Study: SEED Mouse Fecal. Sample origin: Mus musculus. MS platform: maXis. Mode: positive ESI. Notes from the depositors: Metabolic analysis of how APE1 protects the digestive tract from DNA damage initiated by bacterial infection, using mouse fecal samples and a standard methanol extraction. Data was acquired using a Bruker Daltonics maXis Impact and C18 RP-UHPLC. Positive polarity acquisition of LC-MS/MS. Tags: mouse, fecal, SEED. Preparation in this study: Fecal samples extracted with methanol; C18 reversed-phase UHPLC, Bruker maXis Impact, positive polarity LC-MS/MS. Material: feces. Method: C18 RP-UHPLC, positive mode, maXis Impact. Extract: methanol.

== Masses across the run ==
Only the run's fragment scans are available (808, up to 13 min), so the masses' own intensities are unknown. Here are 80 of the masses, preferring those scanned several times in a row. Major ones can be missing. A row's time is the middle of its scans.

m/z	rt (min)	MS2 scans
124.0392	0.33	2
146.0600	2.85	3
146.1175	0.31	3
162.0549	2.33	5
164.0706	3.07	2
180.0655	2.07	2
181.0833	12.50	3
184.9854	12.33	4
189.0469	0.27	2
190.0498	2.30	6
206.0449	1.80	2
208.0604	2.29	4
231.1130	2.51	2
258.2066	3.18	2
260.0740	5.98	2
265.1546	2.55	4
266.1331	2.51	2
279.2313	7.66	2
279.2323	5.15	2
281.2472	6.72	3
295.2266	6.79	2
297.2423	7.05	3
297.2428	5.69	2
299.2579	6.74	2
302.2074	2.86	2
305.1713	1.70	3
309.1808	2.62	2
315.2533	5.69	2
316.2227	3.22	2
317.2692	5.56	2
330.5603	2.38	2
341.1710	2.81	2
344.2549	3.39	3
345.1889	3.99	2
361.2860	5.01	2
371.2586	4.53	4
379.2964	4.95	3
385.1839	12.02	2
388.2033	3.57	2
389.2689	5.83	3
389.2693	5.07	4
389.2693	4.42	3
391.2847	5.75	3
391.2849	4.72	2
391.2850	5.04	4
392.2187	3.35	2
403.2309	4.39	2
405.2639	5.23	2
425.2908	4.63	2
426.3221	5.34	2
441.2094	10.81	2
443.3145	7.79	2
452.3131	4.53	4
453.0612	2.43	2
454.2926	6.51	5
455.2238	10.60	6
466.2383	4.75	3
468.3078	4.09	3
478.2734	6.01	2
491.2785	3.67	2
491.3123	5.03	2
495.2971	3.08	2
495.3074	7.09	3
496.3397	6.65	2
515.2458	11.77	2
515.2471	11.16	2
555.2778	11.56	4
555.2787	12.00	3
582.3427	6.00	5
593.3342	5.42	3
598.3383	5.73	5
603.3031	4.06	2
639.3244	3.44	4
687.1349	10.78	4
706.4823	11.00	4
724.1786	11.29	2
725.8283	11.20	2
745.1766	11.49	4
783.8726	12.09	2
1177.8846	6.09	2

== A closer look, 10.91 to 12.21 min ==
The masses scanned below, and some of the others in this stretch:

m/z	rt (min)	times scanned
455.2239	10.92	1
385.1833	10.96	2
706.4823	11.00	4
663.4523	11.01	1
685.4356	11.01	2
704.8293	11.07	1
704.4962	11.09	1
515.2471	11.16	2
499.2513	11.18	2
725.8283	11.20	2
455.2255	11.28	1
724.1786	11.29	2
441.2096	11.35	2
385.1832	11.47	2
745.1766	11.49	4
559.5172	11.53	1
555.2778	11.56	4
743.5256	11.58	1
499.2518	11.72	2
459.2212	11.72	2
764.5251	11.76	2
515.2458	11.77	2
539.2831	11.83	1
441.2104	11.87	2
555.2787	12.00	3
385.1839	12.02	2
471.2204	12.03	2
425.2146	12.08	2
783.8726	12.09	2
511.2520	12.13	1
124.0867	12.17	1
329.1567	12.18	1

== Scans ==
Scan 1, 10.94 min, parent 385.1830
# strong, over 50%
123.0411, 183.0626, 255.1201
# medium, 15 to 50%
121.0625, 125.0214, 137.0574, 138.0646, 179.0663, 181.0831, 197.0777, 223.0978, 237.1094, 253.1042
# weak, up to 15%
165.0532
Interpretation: Ion formula probably C17H30NaO8+. Estimated probability 0.60.
Peaks: m/z 255.1201 C11H20NaO5+ (loss of C6H10O3) | m/z 253.1042 C11H18NaO5+ (loss of C6H12O3) | m/z 237.1094 C11H18NaO4+ (loss of C6H12O4) | m/z 197.0777 C8H14NaO4+ (loss of C9H16O4) | m/z 183.0626 C7H12NaO4+ | m/z 181.0831 C8H14NaO3+ | m/z 165.0532 C7H10NaO3+ | m/z 137.0574 C6H10NaO2+ | m/z 125.0214 C4H6NaO3+ | m/z 123.0411 C5H8NaO2+ | m/z 121.0625 C6H10NaO+

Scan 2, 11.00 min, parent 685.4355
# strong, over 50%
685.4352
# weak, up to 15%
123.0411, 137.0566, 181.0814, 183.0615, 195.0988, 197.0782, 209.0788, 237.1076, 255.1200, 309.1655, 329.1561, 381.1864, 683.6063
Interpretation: Composition C42H63NaO4P+; not identified further. Another ion of the same compound would help confirm this.

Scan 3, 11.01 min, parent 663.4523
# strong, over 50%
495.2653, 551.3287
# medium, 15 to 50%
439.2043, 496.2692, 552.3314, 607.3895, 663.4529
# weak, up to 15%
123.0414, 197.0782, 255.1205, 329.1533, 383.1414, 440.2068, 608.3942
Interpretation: Likely Tris(2,4-di-tert-butylphenyl)phosphate, CC(C)(C)c1ccc(OP(=O)(Oc2ccc(C(C)(C)C)cc2C(C)(C)C)Oc2ccc(C(C)(C)C)cc2C(C)(C)C)c(C(C)(C)C)c1 (C42H63O4P, [M+H]+). Estimated probability 0.82. Likely class: Organic phosphoric acids and derivatives.
Chance of each structure for C42H63O4P [M+H]+: Tris(2,4-di-tert-butylphenyl)phosphate, CC(C)(C)c1ccc(OP(=O)(Oc2ccc(C(C)(C)C)cc2C(C)(C)C)Oc2ccc(C(C)(C)C)cc2C(C)(C)C)c(C(C)(C)C)c1: 82% | not listed: 18%
Peaks: m/z 663.4529 C42H64O4P+ precursor | m/z 607.3895 C38H56O4P+ (loss of C4H8) | m/z 551.3287 C34H48O4P+ (loss of C8H16) | m/z 495.2653 C30H40O4P+ (loss of C12H24) | m/z 439.2043 C26H32O4P+ | m/z 383.1414 C22H24O4P+

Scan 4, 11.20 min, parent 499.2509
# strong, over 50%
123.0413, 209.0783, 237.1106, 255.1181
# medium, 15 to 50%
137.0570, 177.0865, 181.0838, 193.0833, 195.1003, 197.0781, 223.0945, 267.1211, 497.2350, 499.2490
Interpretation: Ion formula probably C23H40NaO10+. A better scan would help confirm this. Estimated probability 0.70.
Peaks: m/z 499.2490 C23H40NaO10+ precursor | m/z 267.1211 C12H20NaO5+ | m/z 255.1181 C20H15+ | m/z 237.1106 C11H18NaO4+ | m/z 223.0945 C10H16NaO4+ | m/z 209.0783 C9H14NaO4+ | m/z 197.0781 C8H14NaO4+ | m/z 195.1003 C9H16NaO3+ | m/z 193.0833 C9H14NaO3+ | m/z 181.0838 C8H14NaO3+ | m/z 137.0570 C6H10NaO2+ | m/z 123.0413 C5H8NaO2+

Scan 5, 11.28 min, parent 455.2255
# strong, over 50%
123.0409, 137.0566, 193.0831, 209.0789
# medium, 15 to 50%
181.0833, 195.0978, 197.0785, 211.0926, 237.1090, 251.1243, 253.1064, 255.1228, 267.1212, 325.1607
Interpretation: Likely formula C21H36O9 ([M+Na]+, ion C21H36NaO9+). Estimated probability 0.88.
Peaks: m/z 325.1607 C15H26NaO6+ (loss of C6H10O3) | m/z 267.1212 C12H20NaO5+ (loss of C9H16O4) | m/z 255.1228 C13H19O5+ | m/z 253.1064 C13H17O5+ | m/z 251.1243 C12H20NaO4+ | m/z 237.1090 C11H18NaO4+ | m/z 209.0789 C9H14NaO4+ | m/z 197.0785 C8H14NaO4+ | m/z 193.0831 C9H14NaO3+ | m/z 181.0833 C8H14NaO3+ | m/z 137.0566 C6H10NaO2+ | m/z 123.0409 C5H8NaO2+

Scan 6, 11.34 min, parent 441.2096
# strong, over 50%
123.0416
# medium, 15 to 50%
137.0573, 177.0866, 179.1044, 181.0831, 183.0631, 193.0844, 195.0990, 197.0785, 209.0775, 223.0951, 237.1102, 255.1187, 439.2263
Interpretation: Likely formula C20H34O9 ([M+Na]+, ion C20H34NaO9+). A better scan would help confirm this. Estimated probability 0.81.
Peaks: m/z 237.1102 C11H18NaO4+ | m/z 223.0951 C10H16NaO4+ | m/z 209.0775 C9H14NaO4+ | m/z 197.0785 C8H14NaO4+ | m/z 195.0990 C9H16NaO3+ | m/z 193.0844 C9H14NaO3+ | m/z 183.0631 C7H12NaO4+ | m/z 181.0831 C8H14NaO3+ | m/z 179.1044 C9H16NaO2+ | m/z 137.0573 C6H10NaO2+ | m/z 123.0416 C5H8NaO2+

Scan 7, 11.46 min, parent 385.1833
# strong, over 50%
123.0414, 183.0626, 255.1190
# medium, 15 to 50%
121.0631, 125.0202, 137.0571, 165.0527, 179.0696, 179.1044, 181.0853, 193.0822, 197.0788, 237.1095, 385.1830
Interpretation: Ion formula probably C17H30NaO8+. Estimated probability 0.60.
Peaks: m/z 385.1830 C17H30NaO8+ precursor | m/z 255.1190 C11H20NaO5+ (loss of C6H10O3) | m/z 237.1095 C11H18NaO4+ (loss of C6H12O4) | m/z 197.0788 C8H14NaO4+ (loss of C9H16O4) | m/z 183.0626 C7H12NaO4+ | m/z 181.0853 C10H13O3+ | m/z 179.1044 C9H16NaO2+ | m/z 179.0696 C10H11O3+ | m/z 165.0527 C7H10NaO3+ | m/z 137.0571 C6H10NaO2+ | m/z 125.0202 C4H6NaO3+ | m/z 123.0414 C5H8NaO2+ | m/z 121.0631 C6H10NaO+

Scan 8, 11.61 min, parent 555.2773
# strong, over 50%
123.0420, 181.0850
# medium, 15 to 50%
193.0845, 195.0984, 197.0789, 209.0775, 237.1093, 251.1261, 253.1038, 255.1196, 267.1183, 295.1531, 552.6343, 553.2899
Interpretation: Candidate ion formulas, none certain: C26H44NaO11+, score 0.24.

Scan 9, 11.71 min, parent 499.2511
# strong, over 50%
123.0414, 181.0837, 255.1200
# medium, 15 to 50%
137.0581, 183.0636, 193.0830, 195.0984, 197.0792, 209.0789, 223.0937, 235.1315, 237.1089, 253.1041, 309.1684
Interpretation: Ion formula probably C23H40NaO10+. A better scan would help confirm this. Estimated probability 0.73.
Peaks: m/z 255.1200 C11H20NaO5+ | m/z 253.1041 C11H18NaO5+ | m/z 237.1089 C11H18NaO4+ | m/z 235.1315 C12H20NaO3+ | m/z 223.0937 C10H16NaO4+ | m/z 209.0789 C9H14NaO4+ | m/z 197.0792 C8H14NaO4+ | m/z 195.0984 C9H16NaO3+ | m/z 193.0830 C9H14NaO3+ | m/z 183.0636 C7H12NaO4+ | m/z 181.0837 C8H14NaO3+ | m/z 137.0581 C6H10NaO2+ | m/z 123.0414 C5H8NaO2+

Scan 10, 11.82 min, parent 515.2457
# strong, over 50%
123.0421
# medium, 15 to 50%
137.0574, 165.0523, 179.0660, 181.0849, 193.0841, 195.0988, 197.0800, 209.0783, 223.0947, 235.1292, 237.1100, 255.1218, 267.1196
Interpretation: Ion formula probably C21H35N6O9+. The call may need more than this one scan. Estimated probability 0.78.
Peaks: m/z 255.1218 C13H19O5+ | m/z 237.1100 C9H13N6O2+ | m/z 223.0947 C8H11N6O2+ | m/z 209.0783 C7H9N6O2+ | m/z 197.0800 C10H13O4+ | m/z 195.0988 C7H11N6O+ | m/z 193.0841 C7H9N6O+ | m/z 181.0849 C8H11N3O2+• | m/z 179.0660 C5H11N2O5+

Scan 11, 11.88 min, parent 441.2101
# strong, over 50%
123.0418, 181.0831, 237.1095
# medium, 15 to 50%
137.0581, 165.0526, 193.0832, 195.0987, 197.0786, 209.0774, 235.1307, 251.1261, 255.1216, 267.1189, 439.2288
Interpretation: Ion formula probably C20H34NaO9+. A better scan would help confirm this. Estimated probability 0.78.
Peaks: m/z 267.1189 C12H20NaO5+ (loss of C8H14O4) | m/z 251.1261 C12H20NaO4+ (loss of C8H14O5) | m/z 237.1095 C11H18NaO4+ | m/z 235.1307 C12H20NaO3+ | m/z 209.0774 C9H14NaO4+ | m/z 197.0786 C8H14NaO4+ | m/z 195.0987 C9H16NaO3+ | m/z 193.0832 C9H14NaO3+ | m/z 181.0831 C8H14NaO3+ | m/z 165.0526 C7H10NaO3+ | m/z 137.0581 C6H10NaO2+ | m/z 123.0418 C5H8NaO2+

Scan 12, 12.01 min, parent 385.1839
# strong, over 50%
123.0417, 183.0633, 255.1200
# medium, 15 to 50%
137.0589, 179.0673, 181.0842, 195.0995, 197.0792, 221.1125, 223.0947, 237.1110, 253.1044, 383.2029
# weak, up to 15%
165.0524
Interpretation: Ion formula probably C17H30NaO8+. Estimated probability 0.60.
Peaks: m/z 255.1200 C11H20NaO5+ (loss of C6H10O3) | m/z 253.1044 C11H18NaO5+ (loss of C6H12O3) | m/z 237.1110 C11H18NaO4+ (loss of C6H12O4) | m/z 223.0947 C10H16NaO4+ (loss of C7H14O4) | m/z 197.0792 C8H14NaO4+ (loss of C9H16O4) | m/z 195.0995 C9H16NaO3+ (loss of C8H14O5) | m/z 183.0633 C7H12NaO4+ | m/z 181.0842 C8H14NaO3+ | m/z 179.0673 C8H12NaO3+ | m/z 165.0524 C7H10NaO3+ | m/z 137.0589 C8H9O2+ | m/z 123.0417 C5H8NaO2+

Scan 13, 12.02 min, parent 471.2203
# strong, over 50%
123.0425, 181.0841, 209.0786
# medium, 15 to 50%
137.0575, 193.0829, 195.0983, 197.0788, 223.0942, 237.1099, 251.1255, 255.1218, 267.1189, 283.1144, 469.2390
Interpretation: Candidate ion formulas, none certain: C21H36NaO10+, score 0.22.

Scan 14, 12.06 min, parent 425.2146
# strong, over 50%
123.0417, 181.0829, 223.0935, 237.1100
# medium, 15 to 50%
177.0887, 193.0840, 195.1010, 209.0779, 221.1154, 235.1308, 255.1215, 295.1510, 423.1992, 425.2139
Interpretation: Likely formula C20H34O8 ([M+Na]+, ion C20H34NaO8+). A better scan would help confirm this. Estimated probability 0.74.
Peaks: m/z 425.2139 C20H34NaO8+ precursor | m/z 295.1510 C14H24NaO5+ (loss of C6H10O3) | m/z 237.1100 C11H18NaO4+ (loss of C9H16O4) | m/z 235.1308 C12H20NaO3+ (loss of C8H14O5) | m/z 223.0935 C10H16NaO4+ | m/z 221.1154 C11H18NaO3+ | m/z 209.0779 C9H14NaO4+ | m/z 195.1010 C11H15O3+ | m/z 193.0840 C9H14NaO3+ | m/z 181.0829 C8H14NaO3+ | m/z 177.0887 C9H14NaO2+ | m/z 123.0417 C5H8NaO2+

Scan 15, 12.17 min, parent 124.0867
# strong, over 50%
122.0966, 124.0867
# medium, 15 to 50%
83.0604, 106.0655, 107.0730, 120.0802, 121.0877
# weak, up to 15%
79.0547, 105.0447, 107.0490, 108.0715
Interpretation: Ion formula probably C6H10N3+. Possibly formed in the source.

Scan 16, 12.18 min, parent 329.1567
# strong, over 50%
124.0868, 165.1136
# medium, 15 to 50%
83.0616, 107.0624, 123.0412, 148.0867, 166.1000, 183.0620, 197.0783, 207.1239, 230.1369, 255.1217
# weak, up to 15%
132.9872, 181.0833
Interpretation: Candidate ion formulas, none certain: C12H21N6O5+, score 0.10. By mass alone: 148.0867 C8H10N3+, 124.0868 C6H10N3+.

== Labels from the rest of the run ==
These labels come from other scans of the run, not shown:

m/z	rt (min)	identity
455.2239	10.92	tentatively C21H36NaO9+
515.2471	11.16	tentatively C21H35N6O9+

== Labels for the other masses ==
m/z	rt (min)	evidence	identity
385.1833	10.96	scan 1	tentatively C17H30NaO8+
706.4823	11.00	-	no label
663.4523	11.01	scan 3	likely Tris(2,4-di-tert-butylphenyl)phosphate, C42H63O4P [M+H]+, usually a lab contaminant
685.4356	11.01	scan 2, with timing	probably [M+Na]+ of the molecule that gives 663.4523 (likely Tris(2,4-di-tert-butylphenyl)phosphate), usually a lab contaminant
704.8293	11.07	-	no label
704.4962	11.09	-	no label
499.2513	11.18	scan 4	tentatively C23H40NaO10+
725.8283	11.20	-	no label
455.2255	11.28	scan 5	probably C21H36O9 [M+Na]+
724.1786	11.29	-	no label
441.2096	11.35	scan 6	probably C20H34O9 [M+Na]+
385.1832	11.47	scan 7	tentatively C17H30NaO8+
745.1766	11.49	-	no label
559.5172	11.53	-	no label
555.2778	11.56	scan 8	no label
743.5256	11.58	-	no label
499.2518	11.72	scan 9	tentatively C23H40NaO10+
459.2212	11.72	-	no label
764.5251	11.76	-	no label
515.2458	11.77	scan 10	tentatively C21H35N6O9+
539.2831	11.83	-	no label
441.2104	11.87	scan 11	tentatively C20H34NaO9+
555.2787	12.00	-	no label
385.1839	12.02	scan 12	tentatively C17H30NaO8+
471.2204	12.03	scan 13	no label
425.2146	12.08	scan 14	probably C20H34O8 [M+Na]+
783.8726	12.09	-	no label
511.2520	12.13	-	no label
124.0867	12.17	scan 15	tentatively C6H10N3+
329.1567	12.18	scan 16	no label

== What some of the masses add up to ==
- At 11.01 min, 2 masses probably come from one molecule, likely Tris(2,4-di-tert-butylphenyl)phosphate (C42H63O4P), usually a lab contaminant: 663.4523 [M+H]+ and 685.4356 [M+Na]+.